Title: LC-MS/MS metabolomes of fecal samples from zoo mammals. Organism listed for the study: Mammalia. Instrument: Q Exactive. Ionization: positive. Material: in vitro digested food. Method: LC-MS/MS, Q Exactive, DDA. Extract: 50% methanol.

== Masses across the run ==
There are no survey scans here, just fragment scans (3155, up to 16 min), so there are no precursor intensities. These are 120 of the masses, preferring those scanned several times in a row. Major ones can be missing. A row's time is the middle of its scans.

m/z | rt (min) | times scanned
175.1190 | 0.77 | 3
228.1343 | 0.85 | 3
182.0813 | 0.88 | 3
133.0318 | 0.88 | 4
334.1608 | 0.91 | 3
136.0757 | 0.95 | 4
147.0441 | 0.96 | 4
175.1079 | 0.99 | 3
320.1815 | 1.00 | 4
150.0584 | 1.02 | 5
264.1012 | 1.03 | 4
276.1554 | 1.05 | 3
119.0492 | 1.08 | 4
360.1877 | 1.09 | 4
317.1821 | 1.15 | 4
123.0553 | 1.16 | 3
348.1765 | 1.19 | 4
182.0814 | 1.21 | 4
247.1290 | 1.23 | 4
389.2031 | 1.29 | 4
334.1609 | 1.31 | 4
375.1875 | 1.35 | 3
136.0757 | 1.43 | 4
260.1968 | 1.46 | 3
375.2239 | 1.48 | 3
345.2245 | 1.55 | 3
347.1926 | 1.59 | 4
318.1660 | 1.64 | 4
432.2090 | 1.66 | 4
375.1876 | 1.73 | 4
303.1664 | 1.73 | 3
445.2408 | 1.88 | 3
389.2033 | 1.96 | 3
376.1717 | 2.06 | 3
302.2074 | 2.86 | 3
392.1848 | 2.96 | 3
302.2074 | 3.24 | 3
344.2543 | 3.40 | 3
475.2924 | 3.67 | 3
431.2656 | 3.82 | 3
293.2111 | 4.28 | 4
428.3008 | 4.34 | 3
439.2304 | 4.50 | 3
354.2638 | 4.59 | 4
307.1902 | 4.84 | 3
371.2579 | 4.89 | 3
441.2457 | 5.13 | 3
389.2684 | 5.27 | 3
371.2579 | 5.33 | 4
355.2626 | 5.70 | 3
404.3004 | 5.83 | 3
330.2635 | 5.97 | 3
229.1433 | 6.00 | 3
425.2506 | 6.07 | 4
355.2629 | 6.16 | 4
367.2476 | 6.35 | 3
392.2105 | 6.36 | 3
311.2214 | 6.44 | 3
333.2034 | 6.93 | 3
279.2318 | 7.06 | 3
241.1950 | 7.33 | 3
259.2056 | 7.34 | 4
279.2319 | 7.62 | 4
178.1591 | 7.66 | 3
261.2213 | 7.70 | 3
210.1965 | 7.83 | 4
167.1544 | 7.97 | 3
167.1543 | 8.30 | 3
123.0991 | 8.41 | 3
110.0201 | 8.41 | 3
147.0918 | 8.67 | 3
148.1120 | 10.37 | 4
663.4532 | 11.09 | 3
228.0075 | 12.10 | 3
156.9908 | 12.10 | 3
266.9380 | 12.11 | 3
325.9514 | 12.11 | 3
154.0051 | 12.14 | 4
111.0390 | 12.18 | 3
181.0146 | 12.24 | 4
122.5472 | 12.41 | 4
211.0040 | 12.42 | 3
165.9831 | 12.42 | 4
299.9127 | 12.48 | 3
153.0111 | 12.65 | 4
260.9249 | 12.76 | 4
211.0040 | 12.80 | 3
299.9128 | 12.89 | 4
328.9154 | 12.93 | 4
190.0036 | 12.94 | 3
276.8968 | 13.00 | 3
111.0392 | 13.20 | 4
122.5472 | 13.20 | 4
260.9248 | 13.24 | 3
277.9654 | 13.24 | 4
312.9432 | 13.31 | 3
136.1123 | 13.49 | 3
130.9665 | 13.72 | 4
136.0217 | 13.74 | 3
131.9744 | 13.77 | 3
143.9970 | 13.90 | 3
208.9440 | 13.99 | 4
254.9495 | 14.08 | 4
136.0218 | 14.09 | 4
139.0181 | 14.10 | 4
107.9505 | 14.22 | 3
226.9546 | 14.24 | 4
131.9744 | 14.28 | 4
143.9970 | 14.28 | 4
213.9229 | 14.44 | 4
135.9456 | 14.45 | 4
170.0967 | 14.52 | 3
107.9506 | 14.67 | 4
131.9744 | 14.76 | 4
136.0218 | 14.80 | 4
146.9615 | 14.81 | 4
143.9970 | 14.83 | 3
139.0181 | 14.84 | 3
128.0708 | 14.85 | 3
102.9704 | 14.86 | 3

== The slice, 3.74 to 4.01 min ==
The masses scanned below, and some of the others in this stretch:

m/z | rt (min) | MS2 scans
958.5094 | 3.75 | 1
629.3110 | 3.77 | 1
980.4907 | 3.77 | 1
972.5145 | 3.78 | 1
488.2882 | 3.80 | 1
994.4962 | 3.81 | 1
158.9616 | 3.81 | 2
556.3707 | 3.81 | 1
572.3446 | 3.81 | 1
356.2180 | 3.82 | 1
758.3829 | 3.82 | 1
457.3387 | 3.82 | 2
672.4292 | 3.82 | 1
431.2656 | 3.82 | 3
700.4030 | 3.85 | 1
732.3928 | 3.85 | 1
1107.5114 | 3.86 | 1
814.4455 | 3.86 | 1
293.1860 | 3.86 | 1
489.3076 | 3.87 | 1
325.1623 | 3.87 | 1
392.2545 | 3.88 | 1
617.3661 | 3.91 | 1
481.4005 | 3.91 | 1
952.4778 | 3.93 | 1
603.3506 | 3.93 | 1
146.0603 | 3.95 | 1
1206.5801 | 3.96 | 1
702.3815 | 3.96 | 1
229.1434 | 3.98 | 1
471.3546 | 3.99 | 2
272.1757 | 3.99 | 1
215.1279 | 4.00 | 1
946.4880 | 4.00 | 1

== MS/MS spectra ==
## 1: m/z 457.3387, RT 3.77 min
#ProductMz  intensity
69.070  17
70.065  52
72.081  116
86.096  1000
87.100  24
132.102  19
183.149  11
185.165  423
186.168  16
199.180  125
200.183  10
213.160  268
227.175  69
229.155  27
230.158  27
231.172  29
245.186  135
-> Ion formula C23H45N4O5+; adduct and structure open. Confidence 1.00.
Peaks:
- 70.065: C4H8N+
- 72.081: C4H10N+
- 86.096: C5H12N+
- 185.165: C10H21N2O+
- 199.180: C11H23N2O+
- 213.160: C11H21N2O2+
- 227.175: C12H23N2O2+
- 245.186: C12H25N2O3+

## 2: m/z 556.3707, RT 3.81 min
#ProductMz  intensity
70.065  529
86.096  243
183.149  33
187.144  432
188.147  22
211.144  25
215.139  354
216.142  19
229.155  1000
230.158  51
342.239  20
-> Ion formula C27H50N5O7+; adduct and structure open. Confidence 0.99.
Peaks:
- 70.065: C4H8N+
- 86.096: C5H12N+
- 187.144: C9H19N2O2+
- 215.139: C10H19N2O3+
- 229.155: C11H21N2O3+

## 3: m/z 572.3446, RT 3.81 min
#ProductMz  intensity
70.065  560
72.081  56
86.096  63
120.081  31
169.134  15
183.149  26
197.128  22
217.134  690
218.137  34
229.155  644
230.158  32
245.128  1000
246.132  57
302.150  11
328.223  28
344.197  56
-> C30H46N5O6+; most likely C30H45N5O6 as [M+H]+. No structure assigned. Confidence 0.99.
Possible structures for C30H45N5O6 [M+H]+ (probability):
- CCC(C)C(NC(=O)C1CCCN1C(=O)C(NC(=O)C(Cc1ccccc1)NC(=O)C1CCCN1)C(C)C)C(=O)O (in silico), p=15%
- other, p=85%
Peaks:
- 70.065: C4H8N+
- 72.081: C4H10N+
- 86.096: C5H12N+
- 217.134: C13H17N2O+
- 229.155: C11H21N2O3+
- 245.128: C14H17N2O2+
- 344.197: C19H26N3O3+

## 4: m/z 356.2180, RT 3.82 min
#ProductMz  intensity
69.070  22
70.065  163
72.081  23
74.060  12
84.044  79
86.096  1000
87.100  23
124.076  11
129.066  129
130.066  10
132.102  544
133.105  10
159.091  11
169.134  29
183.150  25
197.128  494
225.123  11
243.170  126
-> Ion formula C17H30N3O5+; adduct and structure open. Confidence 1.00.
Peaks:
- 70.065: C4H8N+
- 84.044: C4H6NO+
- 86.096: C5H12N+
- 129.066: C5H9N2O2+
- 132.102: C6H14NO2+
- 197.128: C10H17N2O2+ loss of C7H13NO3
- 243.170: C12H23N2O3+ loss of C5H7NO2

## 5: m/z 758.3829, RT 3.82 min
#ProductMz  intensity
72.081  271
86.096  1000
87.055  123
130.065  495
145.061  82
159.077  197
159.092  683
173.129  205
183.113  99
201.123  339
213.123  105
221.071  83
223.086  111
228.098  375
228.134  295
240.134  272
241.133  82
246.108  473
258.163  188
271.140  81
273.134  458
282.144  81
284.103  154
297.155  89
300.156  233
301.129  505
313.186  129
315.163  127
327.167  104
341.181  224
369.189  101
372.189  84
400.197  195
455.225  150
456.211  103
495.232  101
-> C35H52N9O10+; most likely C35H51N9O10 as [M+H]+. No structure assigned. Confidence 0.92. Class: Carboxylic acids and derivatives.
Peaks:
- 72.081: C4H10N+
- 86.096: C5H12N+
- 87.055: C3H7N2O+
- 130.065: C9H8N+
- 145.061: C5H9N2O3+
- 159.077: C6H11N2O3+
- 159.092: C10H11N2+
- 173.129: C8H17N2O2+
- 183.113: C9H15N2O2+
- 201.123: C9H17N2O3+
- 213.123: C10H17N2O3+
- 221.071: C14H9N2O+
- 223.086: C14H11N2O+
- 228.098: C9H14N3O4+
- 228.134: C10H18N3O3+
- 240.134: C11H18N3O3+
- 241.133: C15H17N2O+
- 246.108: C9H16N3O5+
- 271.140: C11H19N4O4+
- 273.134: C14H17N4O2+
- 284.103: C15H14N3O3+
- 301.129: C15H17N4O3+
- 315.163: C8H23N6O7+
- 369.189: C15H25N6O5+
- 455.225: C19H31N6O7+
- 456.211: C20H26N9O4+

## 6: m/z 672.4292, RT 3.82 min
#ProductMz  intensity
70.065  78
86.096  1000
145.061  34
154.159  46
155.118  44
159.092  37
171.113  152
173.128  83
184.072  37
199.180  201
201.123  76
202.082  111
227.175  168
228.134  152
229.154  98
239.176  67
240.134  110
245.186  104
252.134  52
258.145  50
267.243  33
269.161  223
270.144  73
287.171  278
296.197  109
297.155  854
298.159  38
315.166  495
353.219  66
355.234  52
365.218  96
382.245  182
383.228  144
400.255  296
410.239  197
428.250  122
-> C31H58N7O9+; most likely C31H57N7O9 as [M+H]+. No structure assigned. Confidence 0.99.
Peaks:
- 70.065: C4H8N+
- 86.096: C5H12N+
- 154.159: C10H20N+
- 155.118: C8H15N2O+
- 171.113: C8H15N2O2+
- 173.128: C8H17N2O2+
- 199.180: C11H23N2O+
- 201.123: C9H17N2O3+
- 202.082: C7H12N3O4+
- 227.175: C12H23N2O2+
- 228.134: C10H18N3O3+
- 229.154: C11H21N2O3+
- 239.176: C13H23N2O2+
- 240.134: C11H18N3O3+
- 245.186: C12H25N2O3+
- 252.134: C12H18N3O3+
- 269.161: C12H21N4O3+
- 270.144: C12H20N3O4+
- 287.171: C12H23N4O4+
- 296.197: C15H26N3O3+
- 297.155: C13H21N4O4+
- 353.219: C17H29N4O4+
- 365.218: C18H29N4O4+
- 382.245: C18H32N5O4+
- 428.250: C19H34N5O6+

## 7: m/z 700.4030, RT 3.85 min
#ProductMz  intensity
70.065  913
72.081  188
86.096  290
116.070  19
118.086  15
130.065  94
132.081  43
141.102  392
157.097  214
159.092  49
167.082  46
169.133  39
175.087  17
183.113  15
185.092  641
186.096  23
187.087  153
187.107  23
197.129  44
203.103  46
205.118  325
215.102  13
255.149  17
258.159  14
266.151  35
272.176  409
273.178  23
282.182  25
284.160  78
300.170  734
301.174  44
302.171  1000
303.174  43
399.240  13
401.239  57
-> C35H54N7O8+; most likely C35H53N7O8 as [M+H]+. No structure assigned. Confidence 0.99.
Peaks:
- 70.065: C4H8N+
- 72.081: C4H10N+
- 86.096: C5H12N+
- 130.065: C9H8N+
- 132.081: C9H10N+
- 141.102: C7H13N2O+
- 157.097: C7H13N2O2+
- 159.092: C10H11N2+
- 167.082: C8H11N2O2+
- 185.092: C8H13N2O3+
- 187.087: C11H11N2O+
- 197.129: C10H17N2O2+
- 203.103: C8H15N2O4+
- 205.118: C8H17N2O4+
- 272.176: C16H22N3O+
- 284.160: C13H22N3O4+
- 300.170: C17H22N3O2+
- 302.171: C13H24N3O5+
- 401.239: C18H33N4O6+

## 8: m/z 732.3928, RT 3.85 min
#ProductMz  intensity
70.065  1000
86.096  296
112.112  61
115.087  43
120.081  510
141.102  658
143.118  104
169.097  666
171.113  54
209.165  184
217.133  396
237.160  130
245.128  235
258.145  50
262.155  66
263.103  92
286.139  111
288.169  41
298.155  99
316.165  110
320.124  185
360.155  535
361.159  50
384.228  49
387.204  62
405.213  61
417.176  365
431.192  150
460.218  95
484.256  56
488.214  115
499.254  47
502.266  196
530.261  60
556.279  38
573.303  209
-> Tentatively CCC(C)C(NC(=O)CNC(=O)C(CC(=O)O)NC(=O)C(Cc1ccccc1)NC(=O)C1CCCN1C(=O)C(C)N)C(=O)NC(CC(C)C)C(=O)O or a related isomer (C35H53N7O10, [M+H]+). Confidence 0.52.
Possible structures for C35H53N7O10 [M+H]+ (probability):
- CCC(C)C(NC(=O)CNC(=O)C(CC(=O)O)NC(=O)C(Cc1ccccc1)NC(=O)C1CCCN1C(=O)C(C)N)C(=O)NC(CC(C)C)C(=O)O, p=23%
- other, p=77%
Peaks:
- 70.065: C4H8N+
- 86.096: C5H12N+
- 112.112: C7H14N+
- 115.087: C5H11N2O+
- 120.081: C8H10N+
- 141.102: C7H13N2O+
- 143.118: C7H15N2O+
- 169.097: C8H13N2O2+
- 171.113: C8H15N2O2+
- 209.165: C12H21N2O+
- 217.133: C13H17N2O+
- 237.160: C13H21N2O2+
- 245.128: C14H17N2O2+
- 258.145: C11H20N3O4+
- 262.155: C14H20N3O2+
- 263.103: C13H15N2O4+
- 286.139: C12H20N3O5+
- 298.155: C17H20N3O2+
- 316.165: C17H22N3O3+
- 320.124: C15H18N3O5+
- 360.155: C18H22N3O5+
- 384.228: C22H30N3O3+
- 484.256: C25H34N5O5+
- 488.214: C23H30N5O7+
- 530.261: C26H36N5O7+
- 573.303: C28H41N6O7+ loss of C7H13NO3

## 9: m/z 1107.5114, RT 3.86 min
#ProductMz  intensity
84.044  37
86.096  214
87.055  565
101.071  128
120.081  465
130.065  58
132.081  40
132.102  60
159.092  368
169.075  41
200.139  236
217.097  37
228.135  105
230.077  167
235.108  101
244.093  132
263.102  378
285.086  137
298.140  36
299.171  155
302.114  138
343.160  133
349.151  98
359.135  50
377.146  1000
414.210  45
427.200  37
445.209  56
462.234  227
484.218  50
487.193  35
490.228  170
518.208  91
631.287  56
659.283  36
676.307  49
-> By mass alone: 159.092 C10H11N2+, 132.102 C6H14NO2+, 130.065 C9H8N+, 120.081 C8H10N+, 101.071 C4H9N2O+, 87.055 C3H7N2O+, 86.096 C5H12N+. Commonly read as 159.092 (tryptophan immonium), 120.081 (phenylalanine immonium), 86.096 (leucine or isoleucine immonium), though other structures fit. No confident formula. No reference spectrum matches.

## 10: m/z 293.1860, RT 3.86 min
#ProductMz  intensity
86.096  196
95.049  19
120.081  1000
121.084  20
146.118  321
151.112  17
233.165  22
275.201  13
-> C16H25N2O3+; most likely C16H24N2O3 as [M+H]+. No structure assigned. Confidence 1.00.
Possible structures for C16H24N2O3 [M+H]+ (probability):
- COC(=O)C(CC(C)C)NC(=O)C(N)Cc1ccccc1, p=46%
- COC(=O)C(Cc1ccccc1)NC(=O)C(N)CC(C)C, p=7%
- CCC(C)C(NC(=O)C(N)Cc1ccccc1)C(=O)OC (in silico), p=3%
- other, p=44%
Peaks:
- 86.096: C5H12N+
- 120.081: C8H10N+ loss of C8H15NO3
- 146.118: C7H16NO2+ loss of C9H9NO

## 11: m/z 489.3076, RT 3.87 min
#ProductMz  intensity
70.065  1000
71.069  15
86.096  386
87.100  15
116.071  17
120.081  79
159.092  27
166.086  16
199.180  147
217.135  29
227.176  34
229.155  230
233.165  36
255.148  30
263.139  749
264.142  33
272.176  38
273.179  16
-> C26H41N4O5+; most likely C26H40N4O5 as [M+H]+. No structure assigned. Confidence 0.94. Class: Polypeptides.
Peaks:
- 70.065: C4H8N+
- 86.096: C5H12N+
- 120.081: C8H10N+
- 199.180: C11H23N2O+
- 229.155: C11H21N2O3+
- 263.139: C14H19N2O3+

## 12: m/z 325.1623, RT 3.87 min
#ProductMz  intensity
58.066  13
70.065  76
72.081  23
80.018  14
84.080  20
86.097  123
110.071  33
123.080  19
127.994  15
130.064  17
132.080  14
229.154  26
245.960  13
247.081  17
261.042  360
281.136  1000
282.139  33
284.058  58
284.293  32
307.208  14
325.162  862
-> By mass alone: 86.097 C5H12N+, 70.065 C4H8N+. No confident formula. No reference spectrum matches.

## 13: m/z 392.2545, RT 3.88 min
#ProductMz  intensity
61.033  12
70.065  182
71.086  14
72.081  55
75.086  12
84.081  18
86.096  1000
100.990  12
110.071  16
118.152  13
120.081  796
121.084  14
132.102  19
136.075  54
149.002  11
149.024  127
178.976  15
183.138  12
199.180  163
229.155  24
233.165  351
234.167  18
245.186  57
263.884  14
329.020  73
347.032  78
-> C21H34N3O4+; most likely C21H33N3O4 as [M+H]+. No structure assigned. Confidence 0.97.
Possible structures for C21H33N3O4 [M+H]+ (probability):
- Ile-Phe-Ile, CCC(C)C(N)C(=O)NC(Cc1ccccc1)C(=O)NC(C(=O)O)C(C)CC, p=9%
- Leu-Phe-Ile, CCC(C)C(NC(=O)C(Cc1ccccc1)NC(=O)C(N)CC(C)C)C(=O)O, p=7%
- Leu-Phe-Leu, CC(C)CC(N)C(=O)NC(Cc1ccccc1)C(=O)NC(CC(C)C)C(=O)O, p=5%
- Ile-Phe-Leu, CCC(C)C(N)C(=O)NC(Cc1ccccc1)C(=O)NC(CC(C)C)C(=O)O, p=3%
- other, p=76%
Peaks:
- 70.065: C4H8N+
- 72.081: C4H10N+
- 86.096: C5H12N+
- 120.081: C8H10N+
- 136.075: C8H10NO+
- 149.024: C8H5O3+
- 199.180: C11H23N2O+ loss of C10H11NO3
- 233.165: C14H21N2O+ loss of C7H13NO3
- 245.186: C12H25N2O3+ loss of C9H9NO

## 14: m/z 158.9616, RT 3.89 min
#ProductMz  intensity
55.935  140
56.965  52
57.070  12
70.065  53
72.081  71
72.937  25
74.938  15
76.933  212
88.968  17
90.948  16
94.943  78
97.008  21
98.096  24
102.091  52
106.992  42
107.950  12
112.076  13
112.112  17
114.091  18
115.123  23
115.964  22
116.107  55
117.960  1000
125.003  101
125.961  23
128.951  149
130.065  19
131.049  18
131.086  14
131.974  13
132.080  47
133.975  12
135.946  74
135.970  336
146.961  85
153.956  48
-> Likely salt cluster ion. Confidence 0.80.

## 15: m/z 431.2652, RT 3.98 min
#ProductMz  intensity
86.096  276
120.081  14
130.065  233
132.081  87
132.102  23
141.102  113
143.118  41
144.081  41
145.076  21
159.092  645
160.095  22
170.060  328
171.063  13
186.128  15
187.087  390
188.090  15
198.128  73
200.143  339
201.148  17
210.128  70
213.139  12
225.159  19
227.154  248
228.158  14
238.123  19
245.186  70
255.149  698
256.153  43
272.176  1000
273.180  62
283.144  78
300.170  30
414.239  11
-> Tentatively CCC(C)C(NC(=O)C(N)Cc1c[nH]c2ccccc12)C(=O)NC(CC(C)C)C(=O)O or a related isomer (C23H34N4O4, [M+H]+). Confidence 0.53.
Possible structures for C23H34N4O4 [M+H]+ (probability):
- CCC(C)C(NC(=O)C(N)Cc1c[nH]c2ccccc12)C(=O)NC(CC(C)C)C(=O)O, p=13%
- CCC(C)C(NC(=O)C(CC(C)C)NC(=O)C(N)Cc1c[nH]c2ccccc12)C(=O)O, p=11%
- CCC(C)C(NC(=O)C(NC(=O)C(N)Cc1c[nH]c2ccccc12)C(C)CC)C(=O)O, p=9%
- CC(C)CC(NC(=O)C(CC(C)C)NC(=O)C(N)Cc1c[nH]c2ccccc12)C(=O)O, p=9%
- other, p=58%
Peaks:
- 86.096: C5H12N+
- 130.065: C9H8N+
- 132.081: C9H10N+
- 141.102: C7H13N2O+
- 143.118: C7H15N2O+
- 144.081: C10H10N+
- 159.092: C10H11N2+
- 170.060: C11H8NO+
- 187.087: C11H11N2O+
- 198.128: C14H16N+
- 200.143: C14H18N+
- 210.128: C15H16N+
- 227.154: C15H19N2+
- 245.186: C12H25N2O3+ loss of C11H10N2O
- 255.149: C16H19N2O+ loss of C7H16N2O3
- 272.176: C16H22N3O+ loss of C7H13NO3
- 283.144: C17H19N2O2+ loss of C6H16N2O2

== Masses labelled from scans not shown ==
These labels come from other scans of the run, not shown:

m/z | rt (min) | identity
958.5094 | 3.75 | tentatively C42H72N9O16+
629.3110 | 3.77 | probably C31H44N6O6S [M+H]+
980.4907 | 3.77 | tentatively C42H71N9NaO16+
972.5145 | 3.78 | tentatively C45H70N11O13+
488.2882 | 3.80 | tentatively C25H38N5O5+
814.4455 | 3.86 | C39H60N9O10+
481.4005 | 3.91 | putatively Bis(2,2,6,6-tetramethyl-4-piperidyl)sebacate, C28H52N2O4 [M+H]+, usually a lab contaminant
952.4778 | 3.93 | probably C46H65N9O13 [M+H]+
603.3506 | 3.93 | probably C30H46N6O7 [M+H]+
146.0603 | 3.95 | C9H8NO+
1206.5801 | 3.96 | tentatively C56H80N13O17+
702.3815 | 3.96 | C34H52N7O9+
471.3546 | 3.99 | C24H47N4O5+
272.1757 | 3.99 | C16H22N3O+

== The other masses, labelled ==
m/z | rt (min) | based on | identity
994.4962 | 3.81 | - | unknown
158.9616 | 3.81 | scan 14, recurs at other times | probably a salt cluster ion (perhaps background, or a peak's tail)
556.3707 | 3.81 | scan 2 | C27H50N5O7+
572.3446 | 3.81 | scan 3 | probably C30H45N5O6 [M+H]+
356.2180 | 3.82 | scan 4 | C17H30N3O5+
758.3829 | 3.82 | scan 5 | probably C35H51N9O10 [M+H]+
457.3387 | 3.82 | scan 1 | C23H45N4O5+
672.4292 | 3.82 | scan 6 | probably C31H57N7O9 [M+H]+
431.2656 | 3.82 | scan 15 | tentatively CCC(C)C(NC(=O)C(N)Cc1c[nH]c2ccccc12)C(=O)NC(CC(C)C)C(=O)O or an isomer, C23H34N4O4 [M+H]+
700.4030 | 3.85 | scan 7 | probably C35H53N7O8 [M+H]+
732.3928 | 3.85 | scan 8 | tentatively CCC(C)C(NC(=O)CNC(=O)C(CC(=O)O)NC(=O)C(Cc1ccccc1)NC(=O)C1CCCN1C(=O)C(C)N)C(=O)NC(CC(C)C)C(=O)O or an isomer, C35H53N7O10 [M+H]+
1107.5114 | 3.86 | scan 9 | unknown
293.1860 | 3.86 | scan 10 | probably C16H24N2O3 [M+H]+
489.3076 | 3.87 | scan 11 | probably C26H40N4O5 [M+H]+
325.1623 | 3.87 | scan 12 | unknown
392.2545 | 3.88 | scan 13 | probably C21H33N3O4 [M+H]+
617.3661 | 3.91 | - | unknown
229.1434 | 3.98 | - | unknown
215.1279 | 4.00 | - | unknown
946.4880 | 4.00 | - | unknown